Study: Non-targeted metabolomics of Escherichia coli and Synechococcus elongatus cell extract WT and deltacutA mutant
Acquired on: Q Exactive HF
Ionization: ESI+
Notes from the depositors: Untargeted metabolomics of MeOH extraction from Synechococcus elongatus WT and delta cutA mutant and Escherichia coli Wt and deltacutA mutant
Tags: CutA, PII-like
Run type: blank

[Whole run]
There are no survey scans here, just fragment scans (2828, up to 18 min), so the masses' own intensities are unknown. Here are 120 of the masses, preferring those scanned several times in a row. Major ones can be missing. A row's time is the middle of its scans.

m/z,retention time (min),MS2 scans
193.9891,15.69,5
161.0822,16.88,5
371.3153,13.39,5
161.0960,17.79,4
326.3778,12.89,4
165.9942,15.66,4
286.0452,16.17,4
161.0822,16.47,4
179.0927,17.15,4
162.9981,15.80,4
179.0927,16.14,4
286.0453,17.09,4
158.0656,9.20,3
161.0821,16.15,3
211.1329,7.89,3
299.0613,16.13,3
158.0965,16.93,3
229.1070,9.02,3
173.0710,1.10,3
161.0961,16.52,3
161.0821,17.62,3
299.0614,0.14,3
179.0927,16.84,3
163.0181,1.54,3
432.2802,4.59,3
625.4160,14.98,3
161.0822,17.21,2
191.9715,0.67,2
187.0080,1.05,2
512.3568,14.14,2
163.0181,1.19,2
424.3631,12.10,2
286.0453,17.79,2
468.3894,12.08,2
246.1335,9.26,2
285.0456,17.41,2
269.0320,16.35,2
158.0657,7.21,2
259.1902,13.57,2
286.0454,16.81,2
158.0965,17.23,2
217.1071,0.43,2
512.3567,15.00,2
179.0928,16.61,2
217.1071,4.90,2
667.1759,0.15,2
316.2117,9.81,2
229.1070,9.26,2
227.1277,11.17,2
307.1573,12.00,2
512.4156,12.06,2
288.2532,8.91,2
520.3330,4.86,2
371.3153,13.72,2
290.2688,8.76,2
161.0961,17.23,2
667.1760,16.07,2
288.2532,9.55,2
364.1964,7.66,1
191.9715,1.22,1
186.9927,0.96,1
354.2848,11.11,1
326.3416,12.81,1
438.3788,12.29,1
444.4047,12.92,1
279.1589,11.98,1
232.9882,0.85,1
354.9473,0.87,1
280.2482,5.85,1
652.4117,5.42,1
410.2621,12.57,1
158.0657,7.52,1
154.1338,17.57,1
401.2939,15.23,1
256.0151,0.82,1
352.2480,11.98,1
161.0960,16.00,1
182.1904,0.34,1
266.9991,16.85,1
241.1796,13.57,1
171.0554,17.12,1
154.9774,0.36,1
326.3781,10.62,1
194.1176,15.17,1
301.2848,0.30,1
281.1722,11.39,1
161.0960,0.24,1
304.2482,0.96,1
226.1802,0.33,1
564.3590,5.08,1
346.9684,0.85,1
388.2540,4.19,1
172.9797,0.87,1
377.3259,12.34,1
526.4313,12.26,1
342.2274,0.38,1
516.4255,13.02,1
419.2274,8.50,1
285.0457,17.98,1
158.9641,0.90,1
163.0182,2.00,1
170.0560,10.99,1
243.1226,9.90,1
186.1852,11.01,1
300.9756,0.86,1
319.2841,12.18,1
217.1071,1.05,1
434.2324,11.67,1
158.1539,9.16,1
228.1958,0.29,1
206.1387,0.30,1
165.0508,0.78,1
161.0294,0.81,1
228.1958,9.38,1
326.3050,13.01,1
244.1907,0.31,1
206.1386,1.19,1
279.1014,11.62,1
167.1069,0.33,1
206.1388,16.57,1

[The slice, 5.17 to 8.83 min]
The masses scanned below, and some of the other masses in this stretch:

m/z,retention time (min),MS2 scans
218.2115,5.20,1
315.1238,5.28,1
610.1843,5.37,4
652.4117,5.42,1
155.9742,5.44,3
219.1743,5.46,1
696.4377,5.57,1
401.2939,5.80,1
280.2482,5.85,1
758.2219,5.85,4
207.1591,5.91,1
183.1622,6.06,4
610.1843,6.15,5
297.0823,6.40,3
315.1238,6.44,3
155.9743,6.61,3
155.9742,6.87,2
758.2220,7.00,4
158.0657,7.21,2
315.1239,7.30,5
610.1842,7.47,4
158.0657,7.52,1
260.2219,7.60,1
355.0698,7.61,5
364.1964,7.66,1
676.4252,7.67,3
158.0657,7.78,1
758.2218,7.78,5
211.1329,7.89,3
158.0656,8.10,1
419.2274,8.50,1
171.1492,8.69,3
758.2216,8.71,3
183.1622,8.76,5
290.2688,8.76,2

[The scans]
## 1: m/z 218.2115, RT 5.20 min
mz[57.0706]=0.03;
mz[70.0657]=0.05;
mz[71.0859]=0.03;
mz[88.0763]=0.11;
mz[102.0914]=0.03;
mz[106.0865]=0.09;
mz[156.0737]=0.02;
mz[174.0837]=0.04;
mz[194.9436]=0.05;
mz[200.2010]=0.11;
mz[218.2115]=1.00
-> Tentatively 2-[2-hydroxyethyl(octyl)amino]ethanol, CCCCCCCCN(CCO)CCO (C12H27NO2, [M+H]+). Class: Organonitrogen compounds.
Assigned peaks:
218.2115 precursor
200.2010 C12H26NO+ (loss of H2O)
106.0865 C4H12NO2+ (loss of C8H16)
102.0914 C5H12NO+ (loss of C7H16O)
88.0763 C4H10NO+ (loss of C8H18O)
71.0859 C5H11+ (loss of C7H17NO2)
70.0657 C4H8N+
57.0706 C4H9+ (loss of C8H19NO2)
Chance of each structure:
2-[2-hydroxyethyl(octyl)amino]ethanol, CCCCCCCCN(CCO)CCO as [M+H]+ (0.58)
Dodecanoic acid, CCCCCCCCCCCC(=O)O as [M+NH4]+ (0.07)
something else (0.35)

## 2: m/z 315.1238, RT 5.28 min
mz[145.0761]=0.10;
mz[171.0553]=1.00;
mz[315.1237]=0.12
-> C19H15N4O+; most likely C19H14N4O as [M+H]+. No structure assigned.
Assigned peaks:
315.1237 precursor
171.0553 C10H7N2O+ (loss of C9H8N2)
145.0761 C9H9N2+ (loss of C10H6N2O)
Chance of each structure for C19H14N4O [M+H]+:
1,3-di(quinolin-6-yl)urea, O=C(Nc1ccc2ncccc2c1)Nc1ccc2ncccc2c1 (0.27)
1,3-di(quinolin-8-yl)urea, O=C(Nc1cccc2cccnc12)Nc1cccc2cccnc12 (0.07)
1,3-di(isoquinolin-5-yl)urea, O=C(Nc1cccc2cnccc12)Nc1cccc2cnccc12 (0.04)
1,3-di(quinolin-5-yl)urea, O=C(Nc1cccc2ncccc12)Nc1cccc2ncccc12 (0.03)
something else (0.59)

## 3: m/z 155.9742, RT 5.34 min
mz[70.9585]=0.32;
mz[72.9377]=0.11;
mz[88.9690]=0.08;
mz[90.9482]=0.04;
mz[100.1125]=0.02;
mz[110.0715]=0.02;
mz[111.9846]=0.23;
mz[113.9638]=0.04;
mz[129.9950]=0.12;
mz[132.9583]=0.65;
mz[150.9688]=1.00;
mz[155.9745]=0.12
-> Reads as inorganic or metal-containing ion.

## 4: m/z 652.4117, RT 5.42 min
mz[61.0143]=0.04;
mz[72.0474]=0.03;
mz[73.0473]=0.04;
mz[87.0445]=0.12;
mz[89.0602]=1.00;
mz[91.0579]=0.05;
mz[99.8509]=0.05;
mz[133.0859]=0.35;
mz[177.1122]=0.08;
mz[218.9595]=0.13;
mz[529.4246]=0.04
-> Likely HO-PEG14-OH, OCCOCCOCCOCCOCCOCCOCCOCCOCCOCCOCCOCCOCCOCCO (C28H58O15, [M+NH4]+).
Assigned peaks:
177.1122 C8H17O4+ (*CCOCCOCCOCCO)
133.0859 C6H13O3+ (*CCOCCOCCO)
89.0602 C4H9O2+ (*CCOCCO)
87.0445 C4H7O2+
Chance of each structure for C28H58O15 [M+NH4]+:
HO-PEG14-OH, OCCOCCOCCOCCOCCOCCOCCOCCOCCOCCOCCOCCOCCOCCO (0.84)
something else (0.16)

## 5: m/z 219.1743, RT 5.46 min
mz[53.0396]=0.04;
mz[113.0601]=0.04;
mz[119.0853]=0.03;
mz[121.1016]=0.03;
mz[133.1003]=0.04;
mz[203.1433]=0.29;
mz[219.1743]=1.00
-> C15H23O+; most likely C15H22O as [M+H]+. No structure assigned.
Assigned peaks:
219.1743 precursor
203.1433 C14H19O+ (loss of CH4)
121.1016 C9H13+ (loss of C6H10O)
119.0853 C9H11+ (loss of C6H12O)
53.0396 C4H5+ (loss of C11H18O)
Chance of each structure for C15H22O [M+H]+:
3,5-Di-tert-butylbenzaldehyde, CC(C)(C)c1cc(C=O)cc(C(C)(C)C)c1 (0.31)
something else (0.69)

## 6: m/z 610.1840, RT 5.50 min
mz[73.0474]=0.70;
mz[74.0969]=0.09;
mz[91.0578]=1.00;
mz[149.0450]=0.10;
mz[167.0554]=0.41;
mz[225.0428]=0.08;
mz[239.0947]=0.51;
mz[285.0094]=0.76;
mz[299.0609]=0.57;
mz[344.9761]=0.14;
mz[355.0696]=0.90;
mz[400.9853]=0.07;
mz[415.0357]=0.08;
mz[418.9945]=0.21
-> Reads as siloxane background ion.

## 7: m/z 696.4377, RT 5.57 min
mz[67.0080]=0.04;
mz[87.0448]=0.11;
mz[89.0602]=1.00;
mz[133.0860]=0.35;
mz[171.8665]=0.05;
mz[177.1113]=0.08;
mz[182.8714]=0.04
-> Likely HO-PEG15-OH, OCCOCCOCCOCCOCCOCCOCCOCCOCCOCCOCCOCCOCCOCCOCCO (C30H62O16, [M+NH4]+).
Assigned peaks:
133.0860 C6H13O3+ (*CCOCCOCCO)
89.0602 C4H9O2+ (*CCOCCO)
87.0448 C4H7O2+
Chance of each structure for C30H62O16 [M+NH4]+:
HO-PEG15-OH, OCCOCCOCCOCCOCCOCCOCCOCCOCCOCCOCCOCCOCCOCCOCCO (0.88)
something else (0.12)

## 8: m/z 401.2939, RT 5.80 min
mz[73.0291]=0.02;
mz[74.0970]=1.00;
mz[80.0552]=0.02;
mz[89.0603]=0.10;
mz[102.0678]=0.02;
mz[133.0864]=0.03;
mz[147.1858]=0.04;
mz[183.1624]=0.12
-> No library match. Formula: undetermined. Low-mass fragments fit 89.0603 C4H9O2+, 74.0970 C4H12N+.

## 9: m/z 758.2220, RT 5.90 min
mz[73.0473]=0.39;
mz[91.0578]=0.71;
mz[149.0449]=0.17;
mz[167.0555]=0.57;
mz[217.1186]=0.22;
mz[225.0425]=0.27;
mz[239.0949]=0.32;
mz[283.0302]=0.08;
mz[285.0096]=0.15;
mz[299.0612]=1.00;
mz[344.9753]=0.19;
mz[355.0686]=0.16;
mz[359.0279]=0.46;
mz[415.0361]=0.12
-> Reads as siloxane background ion.

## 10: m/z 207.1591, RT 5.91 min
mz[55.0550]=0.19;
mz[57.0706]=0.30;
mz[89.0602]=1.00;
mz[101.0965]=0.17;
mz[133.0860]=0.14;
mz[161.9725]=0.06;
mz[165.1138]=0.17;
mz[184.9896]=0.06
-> C10H22O4, seen as [M+H]+; assigned to Triethylene glycol monobutyl ether, CCCCOCCOCCOCCO.
Assigned peaks:
133.0860 C6H13O3+ (*CCOCCOCCO)
101.0965 C6H13O+ (*CCOCCCC)
89.0602 C4H9O2+ (*CCOCCO)
57.0706 C4H9+ (*CCCC)
55.0550 C4H7+
Chance of each structure for C10H22O4 [M+H]+:
Triethylene glycol monobutyl ether, CCCCOCCOCCOCCO (0.90)
something else (0.10)

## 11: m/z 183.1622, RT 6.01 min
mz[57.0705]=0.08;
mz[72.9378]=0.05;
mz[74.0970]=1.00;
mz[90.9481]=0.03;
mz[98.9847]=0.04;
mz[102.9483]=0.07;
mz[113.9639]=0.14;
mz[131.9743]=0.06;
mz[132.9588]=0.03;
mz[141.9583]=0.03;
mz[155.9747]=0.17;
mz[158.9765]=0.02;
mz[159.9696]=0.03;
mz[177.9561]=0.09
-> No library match. Formula: undetermined. Low-mass fragments fit 74.0970 C4H12N+.

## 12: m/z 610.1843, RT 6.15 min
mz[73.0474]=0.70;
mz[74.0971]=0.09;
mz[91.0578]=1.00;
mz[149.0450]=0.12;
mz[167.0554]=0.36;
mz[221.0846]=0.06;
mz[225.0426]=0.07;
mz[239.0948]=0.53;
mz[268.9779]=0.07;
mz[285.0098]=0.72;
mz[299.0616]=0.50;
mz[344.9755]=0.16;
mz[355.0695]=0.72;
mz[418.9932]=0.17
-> Reads as siloxane background ion.

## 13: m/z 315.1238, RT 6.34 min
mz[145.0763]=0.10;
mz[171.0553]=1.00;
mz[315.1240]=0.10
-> C19H15N4O+; most likely C19H14N4O as [M+H]+. No structure assigned.
Assigned peaks:
315.1240 precursor
171.0553 C10H7N2O+ (loss of C9H8N2)
145.0763 C9H9N2+ (loss of C10H6N2O)
Chance of each structure for C19H14N4O [M+H]+:
1,3-di(quinolin-6-yl)urea, O=C(Nc1ccc2ncccc2c1)Nc1ccc2ncccc2c1 (0.27)
1,3-di(quinolin-8-yl)urea, O=C(Nc1cccc2cccnc12)Nc1cccc2cccnc12 (0.07)
1,3-di(isoquinolin-5-yl)urea, O=C(Nc1cccc2cnccc12)Nc1cccc2cnccc12 (0.04)
1,3-di(quinolin-5-yl)urea, O=C(Nc1cccc2ncccc12)Nc1cccc2ncccc12 (0.03)
something else (0.59)

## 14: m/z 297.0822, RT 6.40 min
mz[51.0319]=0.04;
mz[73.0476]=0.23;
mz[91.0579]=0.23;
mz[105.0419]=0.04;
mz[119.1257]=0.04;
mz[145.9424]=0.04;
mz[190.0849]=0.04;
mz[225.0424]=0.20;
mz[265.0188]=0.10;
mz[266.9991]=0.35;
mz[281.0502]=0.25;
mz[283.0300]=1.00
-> Likely iron adduct ion: FeC10H25O4S+.

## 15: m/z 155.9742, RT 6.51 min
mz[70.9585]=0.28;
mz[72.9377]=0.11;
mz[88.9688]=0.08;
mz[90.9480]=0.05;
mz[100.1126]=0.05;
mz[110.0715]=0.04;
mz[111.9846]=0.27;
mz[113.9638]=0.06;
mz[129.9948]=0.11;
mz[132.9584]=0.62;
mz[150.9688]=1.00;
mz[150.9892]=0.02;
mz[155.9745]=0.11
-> Reads as inorganic or metal-containing ion.

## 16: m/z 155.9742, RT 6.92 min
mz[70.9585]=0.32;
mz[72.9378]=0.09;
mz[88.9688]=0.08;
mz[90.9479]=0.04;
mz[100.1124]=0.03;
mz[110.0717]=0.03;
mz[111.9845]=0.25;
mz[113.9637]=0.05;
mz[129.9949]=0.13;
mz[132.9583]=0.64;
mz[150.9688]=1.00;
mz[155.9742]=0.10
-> Reads as inorganic or metal-containing ion.

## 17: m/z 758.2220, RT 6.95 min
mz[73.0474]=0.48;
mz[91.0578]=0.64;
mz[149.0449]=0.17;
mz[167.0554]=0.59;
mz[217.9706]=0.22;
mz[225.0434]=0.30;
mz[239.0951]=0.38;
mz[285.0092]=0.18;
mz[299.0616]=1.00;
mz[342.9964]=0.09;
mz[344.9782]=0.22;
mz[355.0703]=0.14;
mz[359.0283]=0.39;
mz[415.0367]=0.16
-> Reads as siloxane background ion.

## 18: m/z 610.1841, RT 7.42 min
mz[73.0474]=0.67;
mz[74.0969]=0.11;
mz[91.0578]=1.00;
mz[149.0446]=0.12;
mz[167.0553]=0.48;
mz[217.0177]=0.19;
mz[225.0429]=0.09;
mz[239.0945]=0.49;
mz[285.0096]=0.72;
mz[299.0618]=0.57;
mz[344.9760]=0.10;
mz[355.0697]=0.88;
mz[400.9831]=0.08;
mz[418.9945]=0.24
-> Reads as siloxane background ion.

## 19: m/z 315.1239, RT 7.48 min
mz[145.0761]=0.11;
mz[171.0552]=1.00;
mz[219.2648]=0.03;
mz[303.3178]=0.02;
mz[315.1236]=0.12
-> C19H15N4O+; most likely C19H14N4O as [M+H]+. No structure assigned.
Assigned peaks:
315.1236 precursor
171.0552 C10H7N2O+ (loss of C9H8N2)
145.0761 C9H9N2+ (loss of C10H6N2O)
Chance of each structure for C19H14N4O [M+H]+:
1,3-di(quinolin-6-yl)urea, O=C(Nc1ccc2ncccc2c1)Nc1ccc2ncccc2c1 (0.27)
1,3-di(quinolin-8-yl)urea, O=C(Nc1cccc2cccnc12)Nc1cccc2cccnc12 (0.07)
1,3-di(isoquinolin-5-yl)urea, O=C(Nc1cccc2cnccc12)Nc1cccc2cnccc12 (0.04)
1,3-di(quinolin-5-yl)urea, O=C(Nc1cccc2ncccc12)Nc1cccc2ncccc12 (0.03)
something else (0.59)

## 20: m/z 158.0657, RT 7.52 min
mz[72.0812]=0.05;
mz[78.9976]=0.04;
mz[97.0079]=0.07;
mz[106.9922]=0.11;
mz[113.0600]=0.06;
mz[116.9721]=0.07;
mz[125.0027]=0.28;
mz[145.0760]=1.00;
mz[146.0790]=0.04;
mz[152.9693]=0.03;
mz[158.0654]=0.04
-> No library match. Formula: undetermined.

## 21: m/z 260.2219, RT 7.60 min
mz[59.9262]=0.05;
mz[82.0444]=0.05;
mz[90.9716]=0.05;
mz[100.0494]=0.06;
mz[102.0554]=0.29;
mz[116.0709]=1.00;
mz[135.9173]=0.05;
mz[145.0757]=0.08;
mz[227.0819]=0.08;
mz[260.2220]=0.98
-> C14H30NO3+; most likely C14H29NO3 as [M+H]+. No structure assigned.
Assigned peaks:
260.2220 precursor
116.0709 C5H10NO2+ (loss of C9H20O)
102.0554 C4H8NO2+ (loss of C10H22O)

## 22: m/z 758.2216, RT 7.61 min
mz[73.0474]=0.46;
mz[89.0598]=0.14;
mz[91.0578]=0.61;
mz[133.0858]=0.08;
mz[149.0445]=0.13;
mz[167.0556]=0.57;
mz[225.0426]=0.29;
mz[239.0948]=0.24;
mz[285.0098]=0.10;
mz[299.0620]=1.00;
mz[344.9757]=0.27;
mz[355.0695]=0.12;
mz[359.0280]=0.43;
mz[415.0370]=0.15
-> Reads as siloxane background ion.

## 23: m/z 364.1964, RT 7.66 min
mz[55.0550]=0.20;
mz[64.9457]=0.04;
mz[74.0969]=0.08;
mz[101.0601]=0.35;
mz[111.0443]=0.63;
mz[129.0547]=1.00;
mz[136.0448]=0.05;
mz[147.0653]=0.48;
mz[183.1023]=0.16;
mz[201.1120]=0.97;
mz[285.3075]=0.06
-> Tentatively 6-[4-(5-carboxypentanoyloxy)butoxy]-6-oxohexanoic acid, O=C(O)CCCCC(=O)OCCCCOC(=O)CCCCC(=O)O (C16H26O8, [M+NH4]+).
Assigned peaks:
201.1120 C10H17O4+ (loss of C6H13NO4)
183.1023 C10H15O3+ (loss of C6H15NO5)
147.0653 C6H11O4+
129.0547 C6H9O3+
111.0443 C6H7O2+
101.0601 C5H9O2+
55.0550 C4H7+
Chance of each structure for C16H26O8 [M+NH4]+:
6-[4-(5-carboxypentanoyloxy)butoxy]-6-oxohexanoic acid, O=C(O)CCCCC(=O)OCCCCOC(=O)CCCCC(=O)O (0.62)
6-[3-(5-carboxypentanoyloxy)butoxy]-6-oxohexanoic acid, CC(CCOC(=O)CCCCC(=O)O)OC(=O)CCCCC(=O)O (0.15)
something else (0.23)

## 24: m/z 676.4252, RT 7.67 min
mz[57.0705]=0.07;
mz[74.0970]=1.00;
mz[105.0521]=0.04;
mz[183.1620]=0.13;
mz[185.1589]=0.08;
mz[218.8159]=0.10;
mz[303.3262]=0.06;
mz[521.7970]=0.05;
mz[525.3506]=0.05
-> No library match. Tentative formulas, best first: C34H62NO12+, score 0.14. Low-mass fragments fit 74.0970 C4H12N+.

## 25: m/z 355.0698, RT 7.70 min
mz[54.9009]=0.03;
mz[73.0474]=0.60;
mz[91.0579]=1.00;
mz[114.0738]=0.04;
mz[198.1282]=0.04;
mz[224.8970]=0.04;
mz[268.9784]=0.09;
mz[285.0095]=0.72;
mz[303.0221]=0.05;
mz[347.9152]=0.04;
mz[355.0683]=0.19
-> Reads as siloxane background ion.

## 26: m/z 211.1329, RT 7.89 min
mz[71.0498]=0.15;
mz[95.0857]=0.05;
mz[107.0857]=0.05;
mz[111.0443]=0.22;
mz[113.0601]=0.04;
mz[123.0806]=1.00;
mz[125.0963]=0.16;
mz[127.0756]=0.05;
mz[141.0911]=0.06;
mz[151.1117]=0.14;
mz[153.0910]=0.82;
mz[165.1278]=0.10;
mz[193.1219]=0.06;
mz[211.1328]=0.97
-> The ion is C12H19O3+.
Assigned peaks:
211.1328 precursor
193.1219 C12H17O2+ (loss of H2O)
165.1278 C11H17O+ (loss of CH2O2)
153.0910 C9H13O2+ (loss of C3H6O)
151.1117 C10H15O+ (loss of C2H4O2)
141.0911 C8H13O2+ (loss of C4H6O)
127.0756 C7H11O2+ (loss of C5H8O)
125.0963 C8H13O+ (loss of C4H6O2)
123.0806 C8H11O+ (loss of C4H8O2)
111.0443 C6H7O2+ (loss of C6H12O)
107.0857 C8H11+ (loss of C4H8O3)
95.0857 C7H11+ (loss of C5H8O3)
71.0498 C4H7O+ (loss of C8H12O2)

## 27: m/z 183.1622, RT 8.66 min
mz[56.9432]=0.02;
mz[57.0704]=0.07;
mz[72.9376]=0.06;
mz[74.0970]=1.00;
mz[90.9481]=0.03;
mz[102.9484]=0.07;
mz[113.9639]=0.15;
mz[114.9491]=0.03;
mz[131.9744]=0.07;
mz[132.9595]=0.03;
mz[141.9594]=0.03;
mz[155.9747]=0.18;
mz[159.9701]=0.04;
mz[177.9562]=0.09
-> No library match. Formula: undetermined. Low-mass fragments fit 74.0970 C4H12N+.

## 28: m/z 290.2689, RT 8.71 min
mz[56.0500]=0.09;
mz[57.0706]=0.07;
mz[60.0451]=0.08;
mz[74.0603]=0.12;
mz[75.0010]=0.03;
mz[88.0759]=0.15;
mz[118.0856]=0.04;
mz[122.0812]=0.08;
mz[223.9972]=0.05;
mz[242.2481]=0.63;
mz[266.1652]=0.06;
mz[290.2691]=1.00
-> C16H36NO3+; most likely C16H35NO3 as [M+H]+. No structure assigned.
Assigned peaks:
290.2691 precursor
242.2481 C15H32NO+ (loss of CH4O2)
122.0812 C4H12NO3+ (loss of C12H24)
118.0856 C5H12NO2+ (loss of C11H24O)
88.0759 C4H10NO+
74.0603 C3H8NO+
60.0451 C2H6NO+
57.0706 C4H9+
56.0500 C3H6N+
Chance of each structure for C16H35NO3 [M+H]+:
N,N-bis(2-hydroxyethyl)dodecan-1-amine oxide, CCCCCCCCCCCC[N+]([O-])(CCO)CCO (0.49)
something else (0.51)

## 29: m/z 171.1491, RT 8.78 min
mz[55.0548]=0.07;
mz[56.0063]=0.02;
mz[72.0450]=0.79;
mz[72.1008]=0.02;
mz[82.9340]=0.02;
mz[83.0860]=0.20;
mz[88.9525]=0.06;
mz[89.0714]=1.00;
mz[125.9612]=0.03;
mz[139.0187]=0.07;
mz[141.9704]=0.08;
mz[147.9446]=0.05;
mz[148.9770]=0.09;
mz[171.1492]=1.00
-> Tentative composition C9H19N2O+. This spectrum alone may not be enough to confirm it.
Assigned peaks:
171.1492 precursor
89.0714 C3H9N2O+ (loss of C6H10)
83.0860 C6H11+ (loss of C3H8N2O)
72.0450 C3H6NO+ (loss of C6H13N)
55.0548 C4H7+ (loss of C5H12N2O)
Chance of each structure for C9H18N2O [M+H]+:
3-Cyclohexyl-1,1-dimethylurea, CN(C)C(=O)NC1CCCCC1 (0.51)
something else (0.49)

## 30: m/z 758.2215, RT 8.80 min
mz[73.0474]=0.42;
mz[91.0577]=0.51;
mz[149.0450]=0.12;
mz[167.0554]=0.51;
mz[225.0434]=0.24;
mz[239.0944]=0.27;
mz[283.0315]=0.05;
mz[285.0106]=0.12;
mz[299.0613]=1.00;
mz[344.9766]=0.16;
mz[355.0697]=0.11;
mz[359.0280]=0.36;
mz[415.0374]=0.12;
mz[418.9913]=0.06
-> Reads as siloxane background ion.

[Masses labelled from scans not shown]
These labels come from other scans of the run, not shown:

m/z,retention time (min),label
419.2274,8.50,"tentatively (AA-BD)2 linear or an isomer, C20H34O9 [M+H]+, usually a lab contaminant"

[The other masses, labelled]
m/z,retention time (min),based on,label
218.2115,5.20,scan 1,"tentatively 2-[2-hydroxyethyl(octyl)amino]ethanol, C12H27NO2 [M+H]+, usually a lab contaminant"
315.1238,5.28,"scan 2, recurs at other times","probably C19H14N4O [M+H]+ (perhaps background, or a peak's tail)"
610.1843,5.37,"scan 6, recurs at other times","probably a siloxane background ion (perhaps background, or a peak's tail)"
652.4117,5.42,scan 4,"likely HO-PEG14-OH, C28H58O15 [M+NH4]+, usually a lab contaminant"
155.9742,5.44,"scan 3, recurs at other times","probably an inorganic or metal-containing ion (perhaps background, or a peak's tail)"
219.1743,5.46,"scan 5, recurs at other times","probably C15H22O [M+H]+ (perhaps background, or a peak's tail)"
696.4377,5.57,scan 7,"likely HO-PEG15-OH, C30H62O16 [M+NH4]+, usually a lab contaminant"
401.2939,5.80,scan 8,unknown
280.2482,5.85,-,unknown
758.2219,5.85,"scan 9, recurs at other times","probably a siloxane background ion (perhaps background, or a peak's tail)"
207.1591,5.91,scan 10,"Triethylene glycol monobutyl ether, C10H22O4 [M+H]+, usually a lab contaminant"
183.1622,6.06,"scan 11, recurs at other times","unknown (perhaps background, or a peak's tail)"
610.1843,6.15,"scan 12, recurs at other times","probably a siloxane background ion (perhaps background, or a peak's tail)"
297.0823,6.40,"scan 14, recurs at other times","probably an iron adduct ion (perhaps background, or a peak's tail)"
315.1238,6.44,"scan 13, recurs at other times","probably C19H14N4O [M+H]+ (perhaps background, or a peak's tail)"
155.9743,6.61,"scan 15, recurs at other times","probably an inorganic or metal-containing ion (perhaps background, or a peak's tail)"
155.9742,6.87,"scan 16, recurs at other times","probably an inorganic or metal-containing ion (perhaps background, or a peak's tail)"
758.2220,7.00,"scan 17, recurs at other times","probably a siloxane background ion (perhaps background, or a peak's tail)"
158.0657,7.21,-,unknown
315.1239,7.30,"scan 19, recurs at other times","probably C19H14N4O [M+H]+ (perhaps background, or a peak's tail)"
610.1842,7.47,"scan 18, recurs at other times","probably a siloxane background ion (perhaps background, or a peak's tail)"
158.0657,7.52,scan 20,unknown
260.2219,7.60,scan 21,probably C14H29NO3 [M+H]+
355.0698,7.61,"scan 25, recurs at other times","probably a siloxane background ion (perhaps background, or a peak's tail)"
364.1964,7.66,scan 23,"tentatively 6-[4-(5-carboxypentanoyloxy)butoxy]-6-oxohexanoic acid, C16H26O8 [M+NH4]+, usually a lab contaminant"
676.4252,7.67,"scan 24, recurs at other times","unknown (perhaps background, or a peak's tail)"
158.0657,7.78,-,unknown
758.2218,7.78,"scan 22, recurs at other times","probably a siloxane background ion (perhaps background, or a peak's tail)"
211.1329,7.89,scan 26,C12H19O3+
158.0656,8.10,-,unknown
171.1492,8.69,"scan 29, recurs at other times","tentatively C9H19N2O+ (perhaps background, or a peak's tail)"
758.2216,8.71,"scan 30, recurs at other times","probably a siloxane background ion (perhaps background, or a peak's tail)"
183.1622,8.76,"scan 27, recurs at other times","unknown (perhaps background, or a peak's tail)"
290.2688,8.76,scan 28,probably C16H35NO3 [M+H]+